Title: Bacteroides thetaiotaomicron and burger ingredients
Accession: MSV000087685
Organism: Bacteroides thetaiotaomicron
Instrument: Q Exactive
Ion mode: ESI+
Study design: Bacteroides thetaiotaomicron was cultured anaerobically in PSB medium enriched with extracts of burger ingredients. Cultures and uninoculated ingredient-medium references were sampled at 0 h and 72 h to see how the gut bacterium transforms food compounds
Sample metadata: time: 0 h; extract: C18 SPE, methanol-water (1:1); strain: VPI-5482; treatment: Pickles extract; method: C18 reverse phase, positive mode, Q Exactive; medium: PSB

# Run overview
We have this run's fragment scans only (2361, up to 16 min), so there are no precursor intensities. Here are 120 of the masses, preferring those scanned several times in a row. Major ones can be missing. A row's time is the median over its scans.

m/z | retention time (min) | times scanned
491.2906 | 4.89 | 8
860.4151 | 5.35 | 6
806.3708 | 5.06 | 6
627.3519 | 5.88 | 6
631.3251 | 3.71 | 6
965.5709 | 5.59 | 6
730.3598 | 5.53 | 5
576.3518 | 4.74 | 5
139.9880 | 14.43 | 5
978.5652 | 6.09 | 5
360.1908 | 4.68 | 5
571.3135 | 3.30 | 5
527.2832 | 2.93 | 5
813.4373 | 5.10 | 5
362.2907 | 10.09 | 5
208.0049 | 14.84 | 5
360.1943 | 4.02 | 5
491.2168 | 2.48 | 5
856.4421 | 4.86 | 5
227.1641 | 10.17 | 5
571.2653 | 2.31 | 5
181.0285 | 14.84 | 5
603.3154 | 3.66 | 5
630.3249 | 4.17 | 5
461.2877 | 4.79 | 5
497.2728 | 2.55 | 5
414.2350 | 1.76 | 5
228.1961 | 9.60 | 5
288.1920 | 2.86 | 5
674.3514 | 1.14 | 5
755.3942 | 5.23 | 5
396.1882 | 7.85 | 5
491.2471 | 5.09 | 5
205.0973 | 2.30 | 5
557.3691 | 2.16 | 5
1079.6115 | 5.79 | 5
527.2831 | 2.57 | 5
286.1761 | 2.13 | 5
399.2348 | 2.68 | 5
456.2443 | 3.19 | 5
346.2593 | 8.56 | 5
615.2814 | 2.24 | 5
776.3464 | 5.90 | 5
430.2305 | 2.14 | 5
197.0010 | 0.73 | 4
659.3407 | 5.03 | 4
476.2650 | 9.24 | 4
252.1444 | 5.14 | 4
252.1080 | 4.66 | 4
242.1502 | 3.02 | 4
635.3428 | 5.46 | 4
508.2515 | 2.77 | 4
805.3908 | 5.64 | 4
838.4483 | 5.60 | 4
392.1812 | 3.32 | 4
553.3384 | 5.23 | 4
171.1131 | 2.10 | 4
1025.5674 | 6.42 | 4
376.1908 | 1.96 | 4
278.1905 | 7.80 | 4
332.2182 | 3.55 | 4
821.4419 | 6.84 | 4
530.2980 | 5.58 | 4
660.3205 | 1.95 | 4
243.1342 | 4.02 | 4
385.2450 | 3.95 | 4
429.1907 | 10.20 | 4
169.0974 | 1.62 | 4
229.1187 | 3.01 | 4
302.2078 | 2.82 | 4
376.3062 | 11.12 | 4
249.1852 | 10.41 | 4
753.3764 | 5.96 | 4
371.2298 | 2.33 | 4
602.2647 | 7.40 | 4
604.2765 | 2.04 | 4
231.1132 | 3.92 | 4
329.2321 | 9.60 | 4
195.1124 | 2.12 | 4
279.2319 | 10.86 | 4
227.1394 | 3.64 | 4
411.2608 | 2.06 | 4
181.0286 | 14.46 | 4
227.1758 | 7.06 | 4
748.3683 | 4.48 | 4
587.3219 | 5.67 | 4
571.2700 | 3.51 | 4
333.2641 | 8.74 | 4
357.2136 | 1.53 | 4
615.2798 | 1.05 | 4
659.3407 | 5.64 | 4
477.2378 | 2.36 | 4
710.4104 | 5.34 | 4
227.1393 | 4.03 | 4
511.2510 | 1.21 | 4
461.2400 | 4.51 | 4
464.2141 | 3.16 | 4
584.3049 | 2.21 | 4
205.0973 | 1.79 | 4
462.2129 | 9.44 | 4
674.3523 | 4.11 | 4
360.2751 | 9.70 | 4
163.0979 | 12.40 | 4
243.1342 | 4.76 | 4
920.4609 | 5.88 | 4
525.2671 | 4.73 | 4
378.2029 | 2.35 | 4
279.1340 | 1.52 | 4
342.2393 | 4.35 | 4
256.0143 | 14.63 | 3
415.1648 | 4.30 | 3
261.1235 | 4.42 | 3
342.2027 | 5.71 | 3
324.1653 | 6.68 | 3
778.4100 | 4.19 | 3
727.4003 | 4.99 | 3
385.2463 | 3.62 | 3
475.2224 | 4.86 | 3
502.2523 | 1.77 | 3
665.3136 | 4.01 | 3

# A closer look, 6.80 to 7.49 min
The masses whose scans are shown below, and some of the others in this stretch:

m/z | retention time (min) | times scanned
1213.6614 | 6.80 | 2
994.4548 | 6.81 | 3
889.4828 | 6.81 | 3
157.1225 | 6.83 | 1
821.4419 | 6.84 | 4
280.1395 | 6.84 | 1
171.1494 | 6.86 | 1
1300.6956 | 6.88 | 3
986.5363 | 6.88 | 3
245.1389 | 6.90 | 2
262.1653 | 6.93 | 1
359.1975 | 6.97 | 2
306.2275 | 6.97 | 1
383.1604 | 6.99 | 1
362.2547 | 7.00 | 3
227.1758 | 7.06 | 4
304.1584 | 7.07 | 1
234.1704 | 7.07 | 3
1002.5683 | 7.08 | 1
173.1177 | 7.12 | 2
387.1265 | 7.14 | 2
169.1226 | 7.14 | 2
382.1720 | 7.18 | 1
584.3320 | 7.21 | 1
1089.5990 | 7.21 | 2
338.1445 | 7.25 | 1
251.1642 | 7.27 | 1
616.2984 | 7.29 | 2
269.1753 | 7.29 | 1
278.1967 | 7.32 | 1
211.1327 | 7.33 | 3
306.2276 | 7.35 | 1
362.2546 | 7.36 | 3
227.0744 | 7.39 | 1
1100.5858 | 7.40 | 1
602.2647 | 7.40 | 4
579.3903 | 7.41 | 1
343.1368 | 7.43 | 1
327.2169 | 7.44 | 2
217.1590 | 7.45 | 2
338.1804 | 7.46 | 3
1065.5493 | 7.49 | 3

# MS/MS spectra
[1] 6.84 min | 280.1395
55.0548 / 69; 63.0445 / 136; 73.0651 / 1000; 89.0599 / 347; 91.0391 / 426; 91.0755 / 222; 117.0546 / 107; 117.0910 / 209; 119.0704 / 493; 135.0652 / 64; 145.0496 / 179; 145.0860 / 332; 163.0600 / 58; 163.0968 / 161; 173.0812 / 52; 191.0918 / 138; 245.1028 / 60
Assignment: Ion formula C11H22NO7+; adduct and structure open. Confidence 0.97.
Peak assignments:
- 55.0548 C4H7+
- 63.0445 C2H7O2+
- 73.0651 C4H9O+
- 89.0599 C4H9O2+
- 91.0391 C3H7O3+
- 91.0755 C4H11O2+
- 117.0546 C5H9O3+
- 117.0910 C6H13O2+
- 119.0704 C5H11O3+
- 135.0652 C5H11O4+
- 145.0496 C6H9O4+
- 145.0860 C7H13O3+
- 163.0600 C6H11O5+
- 163.0968 C7H15O4+
- 173.0812 C8H13O4+
- 191.0918 C8H15O5+ (C3H7NO2 lost)
- 245.1028 C11H17O6+ (H2O + NH3 lost)

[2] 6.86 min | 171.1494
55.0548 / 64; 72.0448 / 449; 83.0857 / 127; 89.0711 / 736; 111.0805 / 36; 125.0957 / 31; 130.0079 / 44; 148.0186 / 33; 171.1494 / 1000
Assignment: Ion C9H19N2O+, likely [M+H]+ of C9H18N2O; structure open. Confidence 0.93.
Peak assignments:
- 55.0548 C4H7+
- 72.0448 C3H6NO+ (C6H13N lost)
- 83.0857 C6H11+ (C3H8N2O lost)
- 89.0711 C3H9N2O+ (C6H10 lost)
- 111.0805 C7H11O+ (C2H8N2 lost)
- 125.0957 C8H13O+ (CH6N2 lost)
- 171.1494 C9H19N2O+ precursor
Possible structures for C9H18N2O [M+H]+ (probability):
- 3-Cyclohexyl-1,1-dimethylurea, CN(C)C(=O)NC1CCCCC1 0.50
- none of these 0.50

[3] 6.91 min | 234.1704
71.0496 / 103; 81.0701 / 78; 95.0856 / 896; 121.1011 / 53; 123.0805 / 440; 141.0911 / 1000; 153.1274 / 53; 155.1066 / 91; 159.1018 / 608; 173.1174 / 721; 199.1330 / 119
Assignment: Ion C11H24NO4+, likely [M+NH4]+ of C11H20O4; structure open. Confidence 0.94.
Peak assignments:
- 71.0496 C4H7O+
- 81.0701 C6H9+
- 95.0856 C7H11+
- 121.1011 C9H13+
- 123.0805 C8H11O+
- 141.0911 C8H13O2+
- 153.1274 C10H17O+
- 155.1066 C9H15O2+
- 159.1018 C8H15O3+ (C3H9NO lost)
- 173.1174 C9H17O3+ (C2H7NO lost)
- 199.1330 C11H19O3+ (H2O + NH3 lost)

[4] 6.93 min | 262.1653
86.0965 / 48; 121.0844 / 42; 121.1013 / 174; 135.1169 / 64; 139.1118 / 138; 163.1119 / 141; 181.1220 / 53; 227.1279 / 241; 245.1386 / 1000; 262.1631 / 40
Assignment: Ion formula C12H24NO5+; adduct and structure open. Confidence 1.00.
Peak assignments:
- 121.1013 C9H13+
- 135.1169 C10H15+
- 139.1118 C9H15O+
- 163.1119 C11H15O+
- 181.1220 C11H17O2+
- 227.1279 C12H19O4+ (H2O + NH3 lost)
- 245.1386 C12H21O5+ (NH3 lost)
- 262.1631 C12H24NO5+ precursor

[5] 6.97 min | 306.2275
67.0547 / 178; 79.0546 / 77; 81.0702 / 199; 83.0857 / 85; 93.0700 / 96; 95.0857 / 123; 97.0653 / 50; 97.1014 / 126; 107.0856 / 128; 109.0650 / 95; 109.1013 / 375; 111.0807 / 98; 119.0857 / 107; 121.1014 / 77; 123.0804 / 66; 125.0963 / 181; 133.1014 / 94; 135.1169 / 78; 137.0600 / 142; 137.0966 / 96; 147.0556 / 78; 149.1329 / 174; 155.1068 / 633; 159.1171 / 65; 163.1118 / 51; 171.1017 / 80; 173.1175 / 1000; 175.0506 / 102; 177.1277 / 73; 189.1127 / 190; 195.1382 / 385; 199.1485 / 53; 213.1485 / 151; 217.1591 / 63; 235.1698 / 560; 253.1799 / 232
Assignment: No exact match. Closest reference: FA 18:1;O3 ([M+NH4]+ 348.2744), shifted by -42.0470 (-C3H6). Ion C15H32NO5+, neutral C15H28O5. The formula is firmer than the structure.
Peak assignments:
- 67.0547 C5H7+
- 81.0702 C6H9+
- 93.0700 C7H9+
- 107.0856 C8H11+
- 109.0650 C7H9O+
- 109.1013 C8H13+
- 119.0857 C9H11+
- 125.0963 C8H13O+
- 133.1014 C10H13+
- 135.1169 C10H15+
- 137.0966 C9H13O+
- 149.1329 C11H17+
- 155.1068 C9H15O2+
- 159.1171 C12H15+
- 163.1118 C11H15O+
- 173.1175 C9H17O3+
- 177.1277 C12H17O+
- 195.1382 C12H19O2+
- 213.1485 C12H21O3+
- 217.1591 C15H21O+
- 235.1698 C15H23O2+
- 253.1799 C15H25O3+ (2 H2O + NH3 lost)

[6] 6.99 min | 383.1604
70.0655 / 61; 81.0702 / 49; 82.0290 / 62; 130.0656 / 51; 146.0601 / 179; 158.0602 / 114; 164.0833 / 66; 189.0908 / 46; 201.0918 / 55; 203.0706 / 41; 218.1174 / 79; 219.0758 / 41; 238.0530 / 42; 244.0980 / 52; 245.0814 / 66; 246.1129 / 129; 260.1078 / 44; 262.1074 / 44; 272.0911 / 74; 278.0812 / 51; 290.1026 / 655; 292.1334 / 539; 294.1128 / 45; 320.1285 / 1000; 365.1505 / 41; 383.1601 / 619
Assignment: Ion C21H23N2O5+; neutral C21H22N2O5, RDBE 12; structure open.
Peak assignments:
- 70.0655 C4H8N+
- 81.0702 C6H9+
- 82.0290 C4H4NO+
- 130.0656 C9H8N+
- 146.0601 C9H8NO+
- 158.0602 C10H8NO+
- 189.0908 C12H13O2+
- 201.0918 C13H13O2+
- 203.0706 C12H11O3+
- 218.1174 C13H16NO2+
- 219.0758 C11H11N2O3+
- 244.0980 C14H14NO3+
- 245.0814 C14H13O4+
- 246.1129 C14H16NO3+
- 260.1078 C18H14NO+
- 262.1074 C14H16NO4+
- 272.0911 C15H14NO4+
- 278.0812 C17H12NO3+
- 290.1026 C15H16NO5+ (C6H7N lost)
- 292.1334 C19H18NO2+ (C2H5NO3 lost)
- 294.1128 C18H16NO3+ (C3H7NO2 lost)
- 320.1285 C20H18NO3+ (CH5NO2 lost)
- 365.1505 C21H21N2O4+ (H2O lost)
- 383.1601 C21H23N2O5+ precursor

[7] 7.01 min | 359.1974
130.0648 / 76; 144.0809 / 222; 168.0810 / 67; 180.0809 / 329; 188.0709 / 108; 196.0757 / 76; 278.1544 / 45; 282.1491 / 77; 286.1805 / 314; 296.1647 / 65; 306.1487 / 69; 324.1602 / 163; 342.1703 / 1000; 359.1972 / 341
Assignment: Ion C20H27N2O4+, likely [M+H]+ of C20H26N2O4; structure open. Confidence 0.86.
Peak assignments:
- 130.0648 C9H8N+
- 144.0809 C10H10N+
- 168.0810 C12H10N+
- 180.0809 C13H10N+
- 188.0709 C11H10NO2+
- 196.0757 C13H10NO+
- 278.1544 C19H20NO+
- 282.1491 C18H20NO2+ (C2H7NO2 lost)
- 286.1805 C18H24NO2+ (C2H3NO2 lost)
- 296.1647 C19H22NO2+ (CH5NO2 lost)
- 306.1487 C20H20NO2+ (2 H2O + NH3 lost)
- 324.1602 C20H22NO3+ (H2O + NH3 lost)
- 342.1703 C20H24NO4+ (NH3 lost)
- 359.1972 C20H27N2O4+ precursor
Possible structures for C20H26N2O4 [M+H]+ (probability):
- O=C(O)CCCCCCCC1NC(C(=O)O)Cc2c1[nH]c1ccccc21 (in silico) 0.17
- none of these 0.83

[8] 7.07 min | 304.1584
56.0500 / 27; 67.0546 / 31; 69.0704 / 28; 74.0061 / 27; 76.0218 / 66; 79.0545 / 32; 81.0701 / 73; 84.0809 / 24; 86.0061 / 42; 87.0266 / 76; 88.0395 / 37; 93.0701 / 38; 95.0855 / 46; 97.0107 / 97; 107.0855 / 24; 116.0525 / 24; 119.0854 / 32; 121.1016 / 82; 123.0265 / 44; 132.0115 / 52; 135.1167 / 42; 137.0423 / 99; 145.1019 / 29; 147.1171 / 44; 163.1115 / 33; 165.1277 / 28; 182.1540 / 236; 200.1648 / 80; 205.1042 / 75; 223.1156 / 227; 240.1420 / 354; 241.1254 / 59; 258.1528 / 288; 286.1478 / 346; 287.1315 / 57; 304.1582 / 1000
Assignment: Ion C14H26NO4S+, likely [M+H]+ of C14H25NO4S; structure open. Confidence 0.97.
Peak assignments:
- 56.0500 C3H6N+
- 67.0546 C5H7+
- 69.0704 C5H9+
- 74.0061 C2H4NS+
- 76.0218 C2H6NS+
- 79.0545 C6H7+
- 81.0701 C6H9+
- 84.0809 C5H10N+
- 86.0061 C3H4NS+
- 87.0266 C4H7S+
- 88.0395 C3H6NO2+
- 93.0701 C7H9+
- 95.0855 C7H11+
- 97.0107 C5H5S+
- 107.0855 C8H11+
- 116.0525 C5H10NS+
- 119.0854 C9H11+
- 121.1016 C9H13+
- 123.0265 C7H7S+
- 132.0115 C4H6NO2S+
- 135.1167 C10H15+
- 137.0423 C8H9S+
- 145.1019 C11H13+
- 147.1171 C11H15+
- 163.1115 C11H15O+
- 165.1277 C11H17O+
- 182.1540 C11H20NO+
- 200.1648 C11H22NO2+
- 205.1042 C13H17S+
- 223.1156 C13H19OS+
- 240.1420 C13H22NOS+ (CH2O2 + H2O lost)
- 241.1254 C13H21O2S+ (CH5NO2 lost)
- 258.1528 C13H24NO2S+ (CH2O2 lost)
- 286.1478 C14H24NO3S+ (H2O lost)
- 287.1315 C14H23O4S+ (NH3 lost)
- 304.1582 C14H26NO4S+ precursor
Possible structures for C14H25NO4S [M+H]+ (probability):
- O=C(O)CCCCCCCCCC1NC(C(=O)O)CS1 (in silico) 0.15
- none of these 0.85

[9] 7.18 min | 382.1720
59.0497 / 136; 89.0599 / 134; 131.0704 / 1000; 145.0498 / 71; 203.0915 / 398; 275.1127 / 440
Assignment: Ion C15H28NO10+, likely [M+NH4]+ of C15H24O10; structure open. Confidence 0.92. Class: Carboxylic acids and derivatives.
Peak assignments:
- 59.0497 C3H7O+
- 89.0599 C4H9O2+
- 131.0704 C6H11O3+
- 145.0498 C6H9O4+
- 203.0915 C9H15O5+
- 275.1127 C12H19O7+
Possible structures for C15H24O10 [M+NH4]+ (probability):
- CC(O)C(=O)OC(C)C(=O)OCCCOC(=O)C(C)OC(=O)C(C)O 0.35
- CC(COC(=O)C(C)OC(=O)C(C)O)OC(=O)C(C)OC(=O)C(C)O (in silico) 0.09
- none of these 0.56

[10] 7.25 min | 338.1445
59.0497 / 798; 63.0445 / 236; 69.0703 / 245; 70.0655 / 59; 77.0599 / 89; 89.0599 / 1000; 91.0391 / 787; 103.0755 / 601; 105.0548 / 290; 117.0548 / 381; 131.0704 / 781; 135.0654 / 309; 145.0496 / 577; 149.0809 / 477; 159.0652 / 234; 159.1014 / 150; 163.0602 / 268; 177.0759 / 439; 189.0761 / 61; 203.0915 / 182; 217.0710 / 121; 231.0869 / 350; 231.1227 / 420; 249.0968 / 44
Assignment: Ion formula C13H24NO9+; adduct and structure open. Confidence 0.98. Class: Carboxylic acids and derivatives.
Peak assignments:
- 59.0497 C3H7O+
- 63.0445 C2H7O2+
- 69.0703 C5H9+
- 77.0599 C3H9O2+
- 89.0599 C4H9O2+
- 91.0391 C3H7O3+
- 103.0755 C5H11O2+
- 105.0548 C4H9O3+
- 117.0548 C5H9O3+
- 131.0704 C6H11O3+
- 135.0654 C5H11O4+
- 145.0496 C6H9O4+
- 149.0809 C6H13O4+
- 159.0652 C7H11O4+
- 159.1014 C8H15O3+
- 163.0602 C6H11O5+
- 177.0759 C7H13O5+
- 189.0761 C8H13O5+
- 203.0915 C9H15O5+
- 217.0710 C9H13O6+
- 231.0869 C10H15O6+
- 231.1227 C11H19O5+
- 249.0968 C10H17O7+ (C3H7NO2 lost)

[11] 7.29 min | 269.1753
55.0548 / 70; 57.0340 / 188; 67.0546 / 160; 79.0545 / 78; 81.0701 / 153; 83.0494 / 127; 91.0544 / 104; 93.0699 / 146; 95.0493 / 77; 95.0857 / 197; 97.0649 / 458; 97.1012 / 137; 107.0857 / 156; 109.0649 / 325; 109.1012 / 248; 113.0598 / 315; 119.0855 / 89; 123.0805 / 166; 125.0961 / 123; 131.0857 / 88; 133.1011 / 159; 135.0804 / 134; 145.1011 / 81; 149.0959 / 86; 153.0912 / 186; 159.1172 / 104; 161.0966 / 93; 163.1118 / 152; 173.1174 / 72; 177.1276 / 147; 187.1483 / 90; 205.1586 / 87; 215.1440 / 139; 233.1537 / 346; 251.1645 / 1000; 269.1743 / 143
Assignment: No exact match. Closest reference: FA 18:2;O3 ([M+H-H2O]+ 311.2217), shifted by -42.0470 (-C3H6). Ion formula C15H25O4+. The formula is firmer than the structure.
Peak assignments:
- 55.0548 C4H7+
- 67.0546 C5H7+
- 79.0545 C6H7+
- 81.0701 C6H9+
- 83.0494 C5H7O+
- 91.0544 C7H7+
- 93.0699 C7H9+
- 95.0493 C6H7O+
- 95.0857 C7H11+
- 97.0649 C6H9O+
- 97.1012 C7H13+
- 107.0857 C8H11+
- 109.0649 C7H9O+
- 109.1012 C8H13+
- 119.0855 C9H11+
- 123.0805 C8H11O+
- 125.0961 C8H13O+
- 131.0857 C10H11+
- 133.1011 C10H13+
- 135.0804 C9H11O+
- 145.1011 C11H13+
- 149.0959 C10H13O+
- 153.0912 C9H13O2+
- 159.1172 C12H15+
- 163.1118 C11H15O+
- 177.1276 C12H17O+ (C3H8O3 lost)
- 187.1483 C14H19+
- 215.1440 C15H19O+ (3 H2O lost)
- 233.1537 C15H21O2+ (2 H2O lost)
- 251.1645 C15H23O3+ (H2O lost)
- 269.1743 C15H25O4+ precursor

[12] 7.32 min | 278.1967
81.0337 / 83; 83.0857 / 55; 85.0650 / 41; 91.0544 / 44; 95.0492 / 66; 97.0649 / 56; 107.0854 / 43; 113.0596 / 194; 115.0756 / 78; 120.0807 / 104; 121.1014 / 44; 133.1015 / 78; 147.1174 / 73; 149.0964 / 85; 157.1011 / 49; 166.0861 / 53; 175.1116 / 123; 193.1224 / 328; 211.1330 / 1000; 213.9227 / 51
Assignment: Ion formula probably C13H28NO5+. This scan alone may not settle the call. Confidence 0.68.
Peak assignments:
- 81.0337 C5H5O+
- 83.0857 C6H11+
- 85.0650 C5H9O+
- 91.0544 C7H7+
- 95.0492 C6H7O+
- 97.0649 C6H9O+
- 107.0854 C8H11+
- 113.0596 C6H9O2+
- 115.0756 C6H11O2+
- 121.1014 C9H13+
- 133.1015 C10H13+
- 147.1174 C11H15+
- 149.0964 C10H13O+
- 175.1116 C12H15O+
- 193.1224 C12H17O2+
- 211.1330 C12H19O3+

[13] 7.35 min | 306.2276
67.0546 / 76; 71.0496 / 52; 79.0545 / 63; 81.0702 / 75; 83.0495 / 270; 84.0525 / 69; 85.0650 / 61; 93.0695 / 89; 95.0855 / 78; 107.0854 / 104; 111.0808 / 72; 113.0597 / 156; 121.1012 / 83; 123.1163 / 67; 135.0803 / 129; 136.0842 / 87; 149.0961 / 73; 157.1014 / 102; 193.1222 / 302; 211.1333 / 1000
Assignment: Ion C15H32NO5+, likely [M+NH4]+ of C15H28O5; structure open. Confidence 0.81.
Peak assignments:
- 67.0546 C5H7+
- 71.0496 C4H7O+
- 79.0545 C6H7+
- 81.0702 C6H9+
- 83.0495 C5H7O+
- 85.0650 C5H9O+
- 93.0695 C7H9+
- 95.0855 C7H11+
- 107.0854 C8H11+
- 111.0808 C7H11O+
- 113.0597 C6H9O2+
- 121.1012 C9H13+
- 123.1163 C9H15+
- 135.0803 C9H11O+
- 149.0961 C10H13O+
- 157.1014 C12H13+
- 193.1222 C12H17O2+
- 211.1333 C12H19O3+

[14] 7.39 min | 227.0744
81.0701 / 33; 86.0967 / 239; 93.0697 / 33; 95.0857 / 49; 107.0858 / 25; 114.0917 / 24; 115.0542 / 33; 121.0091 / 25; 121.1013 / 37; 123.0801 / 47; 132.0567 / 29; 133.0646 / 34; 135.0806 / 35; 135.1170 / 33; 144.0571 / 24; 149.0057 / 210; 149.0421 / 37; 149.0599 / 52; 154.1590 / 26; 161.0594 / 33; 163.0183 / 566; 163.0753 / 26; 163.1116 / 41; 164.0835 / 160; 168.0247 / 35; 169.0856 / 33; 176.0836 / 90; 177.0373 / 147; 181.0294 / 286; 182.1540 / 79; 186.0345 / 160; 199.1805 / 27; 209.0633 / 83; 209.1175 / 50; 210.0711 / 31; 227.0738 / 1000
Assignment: Precursor loses H2O to 209.0633. By mass alone: 163.1116 C11H15O+, 135.1170 C10H15+, 135.0806 C9H11O+, 123.0801 C8H11O+, 121.1013 C9H13+, 95.0857 C7H11+, 93.0697 C7H9+, 81.0701 C6H9+.

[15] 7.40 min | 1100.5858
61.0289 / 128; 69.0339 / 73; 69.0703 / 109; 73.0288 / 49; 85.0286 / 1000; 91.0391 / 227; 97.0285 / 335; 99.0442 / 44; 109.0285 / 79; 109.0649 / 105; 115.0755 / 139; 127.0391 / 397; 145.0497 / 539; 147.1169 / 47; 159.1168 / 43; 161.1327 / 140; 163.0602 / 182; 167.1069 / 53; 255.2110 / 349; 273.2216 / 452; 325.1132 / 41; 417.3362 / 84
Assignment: Ion C51H90NO24+, likely [M+NH4]+ of C51H86O24; structure open. Confidence 0.97. Class: Steroids and steroid derivatives.
Peak assignments:
- 61.0289 C2H5O2+
- 69.0339 C4H5O+
- 69.0703 C5H9+
- 73.0288 C3H5O2+
- 85.0286 C4H5O2+
- 91.0391 C3H7O3+
- 97.0285 C5H5O2+
- 99.0442 C5H7O2+
- 109.0285 C6H5O2+
- 109.0649 C7H9O+
- 115.0755 C6H11O2+
- 127.0391 C6H7O3+
- 145.0497 C6H9O4+
- 147.1169 C11H15+
- 159.1168 C12H15+
- 161.1327 C12H17+
- 163.0602 C6H11O5+
- 167.1069 C10H15O2+
- 255.2110 C19H27+
- 273.2216 C19H29O+
- 325.1132 C12H21O10+
- 417.3362 C27H45O3+
Possible structures for C51H86O24 [M+NH4]+ (probability):
- CC(CCC1(O)OC2CC3C4CCC5CC(OC6OC(CO)C(OC7OC(CO)C(O)C(O)C7O)C(O)C6OC6OC(CO)C(O)C(O)C6O)CCC5(C)C4CCC3(C)C2C1C)COC1OC(CO)C(O)C(O)C1O 0.11
- CC(CCC1(O)OC2CC3C4CCC5CC(OC6OC(CO)C(O)C(O)C6OC6OC(CO)C(OC7OC(CO)C(O)C(O)C7O)C(O)C6O)CCC5(C)C4CCC3(C)C2C1C)COC1OC(CO)C(O)C(O)C1O 0.08
- Tomatoside A, CC(CCC1(O)OC2CC3C4CCC5CC(OC6OC(CO)C(OC7OC(CO)C(O)C(O)C7OC7OC(CO)C(O)C(O)C7O)C(O)C6O)CCC5(C)C4CCC3(C)C2C1C)COC1OC(CO)C(O)C(O)C1O 0.05
- CC(CCC1(O)OC2CC3C4CCC5CC(OC6OC(CO)C(OC7OC(CO)C(O)C(O)C7O)C(OC7OC(CO)C(O)C(O)C7O)C6O)CCC5(C)C4CCC3(C)C2C1C)COC1OC(CO)C(O)C(O)C1O 0.04
- CC(CCC1(O)OC2CC3C4CCC5CC(OC6OC(CO)C(OC7OC(CO)C(OC8OC(CO)C(O)C(O)C8O)C(O)C7O)C(O)C6O)CCC5(C)C4CCC3(C)C2C1C)COC1OC(CO)C(O)C(O)C1O 0.04
- none of these 0.68

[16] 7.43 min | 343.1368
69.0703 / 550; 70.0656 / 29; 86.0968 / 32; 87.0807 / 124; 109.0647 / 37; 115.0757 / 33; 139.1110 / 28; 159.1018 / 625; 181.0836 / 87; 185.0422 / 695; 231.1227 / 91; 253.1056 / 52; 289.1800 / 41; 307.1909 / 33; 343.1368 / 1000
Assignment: Ion C14H24NaO8+, likely [M+Na]+ of C14H24O8; structure open. Confidence 0.96.
Peak assignments:
- 69.0703 C5H9+
- 87.0807 C5H11O+
- 109.0647 C7H9O+
- 115.0757 C6H11O2+
- 139.1110 C9H15O+
- 159.1018 C8H15O3+
- 181.0836 C8H14NaO3+
- 185.0422 C6H10NaO5+
- 231.1227 C11H19O5+
- 253.1056 C11H18NaO5+ (C3H6O3 lost)
- 343.1368 C14H24NaO8+ precursor

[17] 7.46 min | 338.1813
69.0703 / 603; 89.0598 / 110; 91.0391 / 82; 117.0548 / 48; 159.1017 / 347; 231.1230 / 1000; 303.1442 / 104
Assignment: Elutes with scan 16, and the two masses fit one molecule, C14H24O8, as [M+Na]+ there and [M+NH4]+ here. So this ion is probably C14H28NO8+.
Peak assignments:
- 69.0703 C5H9+
- 89.0598 C4H9O2+
- 91.0391 C3H7O3+
- 117.0548 C5H9O3+
- 159.1017 C8H15O3+
- 231.1230 C11H19O5+
- 303.1442 C14H23O7+ (H2O + NH3 lost)

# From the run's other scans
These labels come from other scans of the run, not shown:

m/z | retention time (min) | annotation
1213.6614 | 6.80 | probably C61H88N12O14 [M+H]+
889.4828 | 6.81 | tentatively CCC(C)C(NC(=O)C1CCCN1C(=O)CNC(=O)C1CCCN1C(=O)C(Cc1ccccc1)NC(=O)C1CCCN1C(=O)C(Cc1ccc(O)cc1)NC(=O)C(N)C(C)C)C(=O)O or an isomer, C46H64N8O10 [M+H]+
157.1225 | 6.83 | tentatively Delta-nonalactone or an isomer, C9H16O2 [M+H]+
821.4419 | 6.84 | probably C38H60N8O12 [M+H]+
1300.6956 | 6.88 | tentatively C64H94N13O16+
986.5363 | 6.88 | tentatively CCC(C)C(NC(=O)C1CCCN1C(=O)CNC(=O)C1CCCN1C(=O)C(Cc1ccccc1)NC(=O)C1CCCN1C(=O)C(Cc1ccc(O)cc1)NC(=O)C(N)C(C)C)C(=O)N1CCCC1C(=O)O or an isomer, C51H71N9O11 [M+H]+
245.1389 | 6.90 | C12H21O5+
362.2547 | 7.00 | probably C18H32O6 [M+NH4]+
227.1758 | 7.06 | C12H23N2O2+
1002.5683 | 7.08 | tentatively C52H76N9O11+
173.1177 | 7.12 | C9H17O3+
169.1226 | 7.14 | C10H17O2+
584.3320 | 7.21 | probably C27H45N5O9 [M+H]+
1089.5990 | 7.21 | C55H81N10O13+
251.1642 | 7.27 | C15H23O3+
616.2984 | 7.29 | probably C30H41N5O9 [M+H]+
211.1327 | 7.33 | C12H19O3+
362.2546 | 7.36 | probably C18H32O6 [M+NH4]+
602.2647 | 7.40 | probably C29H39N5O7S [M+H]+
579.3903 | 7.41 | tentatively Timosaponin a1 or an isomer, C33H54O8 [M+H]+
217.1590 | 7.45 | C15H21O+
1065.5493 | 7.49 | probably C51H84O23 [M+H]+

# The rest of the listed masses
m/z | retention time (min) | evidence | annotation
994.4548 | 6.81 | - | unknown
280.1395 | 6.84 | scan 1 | C11H22NO7+
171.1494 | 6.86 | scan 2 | probably C9H18N2O [M+H]+
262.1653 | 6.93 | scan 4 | C12H24NO5+
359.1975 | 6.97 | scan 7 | probably C20H26N2O4 [M+H]+
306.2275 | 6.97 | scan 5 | probably C15H28O5 [M+NH4]+
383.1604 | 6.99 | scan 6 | C21H23N2O5+
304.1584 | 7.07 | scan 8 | probably C14H25NO4S [M+H]+
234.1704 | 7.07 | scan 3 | probably C11H20O4 [M+NH4]+
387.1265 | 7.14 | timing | probably [M+Na]+ of the molecule that gives 382.1720 (C15H24O10)
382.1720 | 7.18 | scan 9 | probably C15H24O10 [M+NH4]+
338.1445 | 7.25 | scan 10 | C13H24NO9+
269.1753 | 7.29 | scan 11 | C15H25O4+
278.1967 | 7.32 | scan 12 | tentatively C13H28NO5+
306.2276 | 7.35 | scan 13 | probably C15H28O5 [M+NH4]+
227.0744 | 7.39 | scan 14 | unknown
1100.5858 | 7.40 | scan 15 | probably C51H86O24 [M+NH4]+
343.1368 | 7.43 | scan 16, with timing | probably [M+Na]+ of the molecule that gives 338.1804 (C14H24O8)
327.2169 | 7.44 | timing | probably [M+H-H2O]+ of the molecule that gives 362.2546 (C18H32O6)
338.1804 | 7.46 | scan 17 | probably C14H24O8 [M+NH4]+

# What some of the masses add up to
- At 7.18 min, 2 masses probably come from one molecule, C15H24O10: 382.1720 [M+NH4]+ and 387.1265 [M+Na]+.
- At 7.36 min, 2 masses probably come from one molecule, C18H32O6: 362.2546 [M+NH4]+ and 327.2169 [M+H-H2O]+.
- At 7.46 min, 2 masses probably come from one molecule, C14H24O8: 338.1804 [M+NH4]+ and 343.1368 [M+Na]+.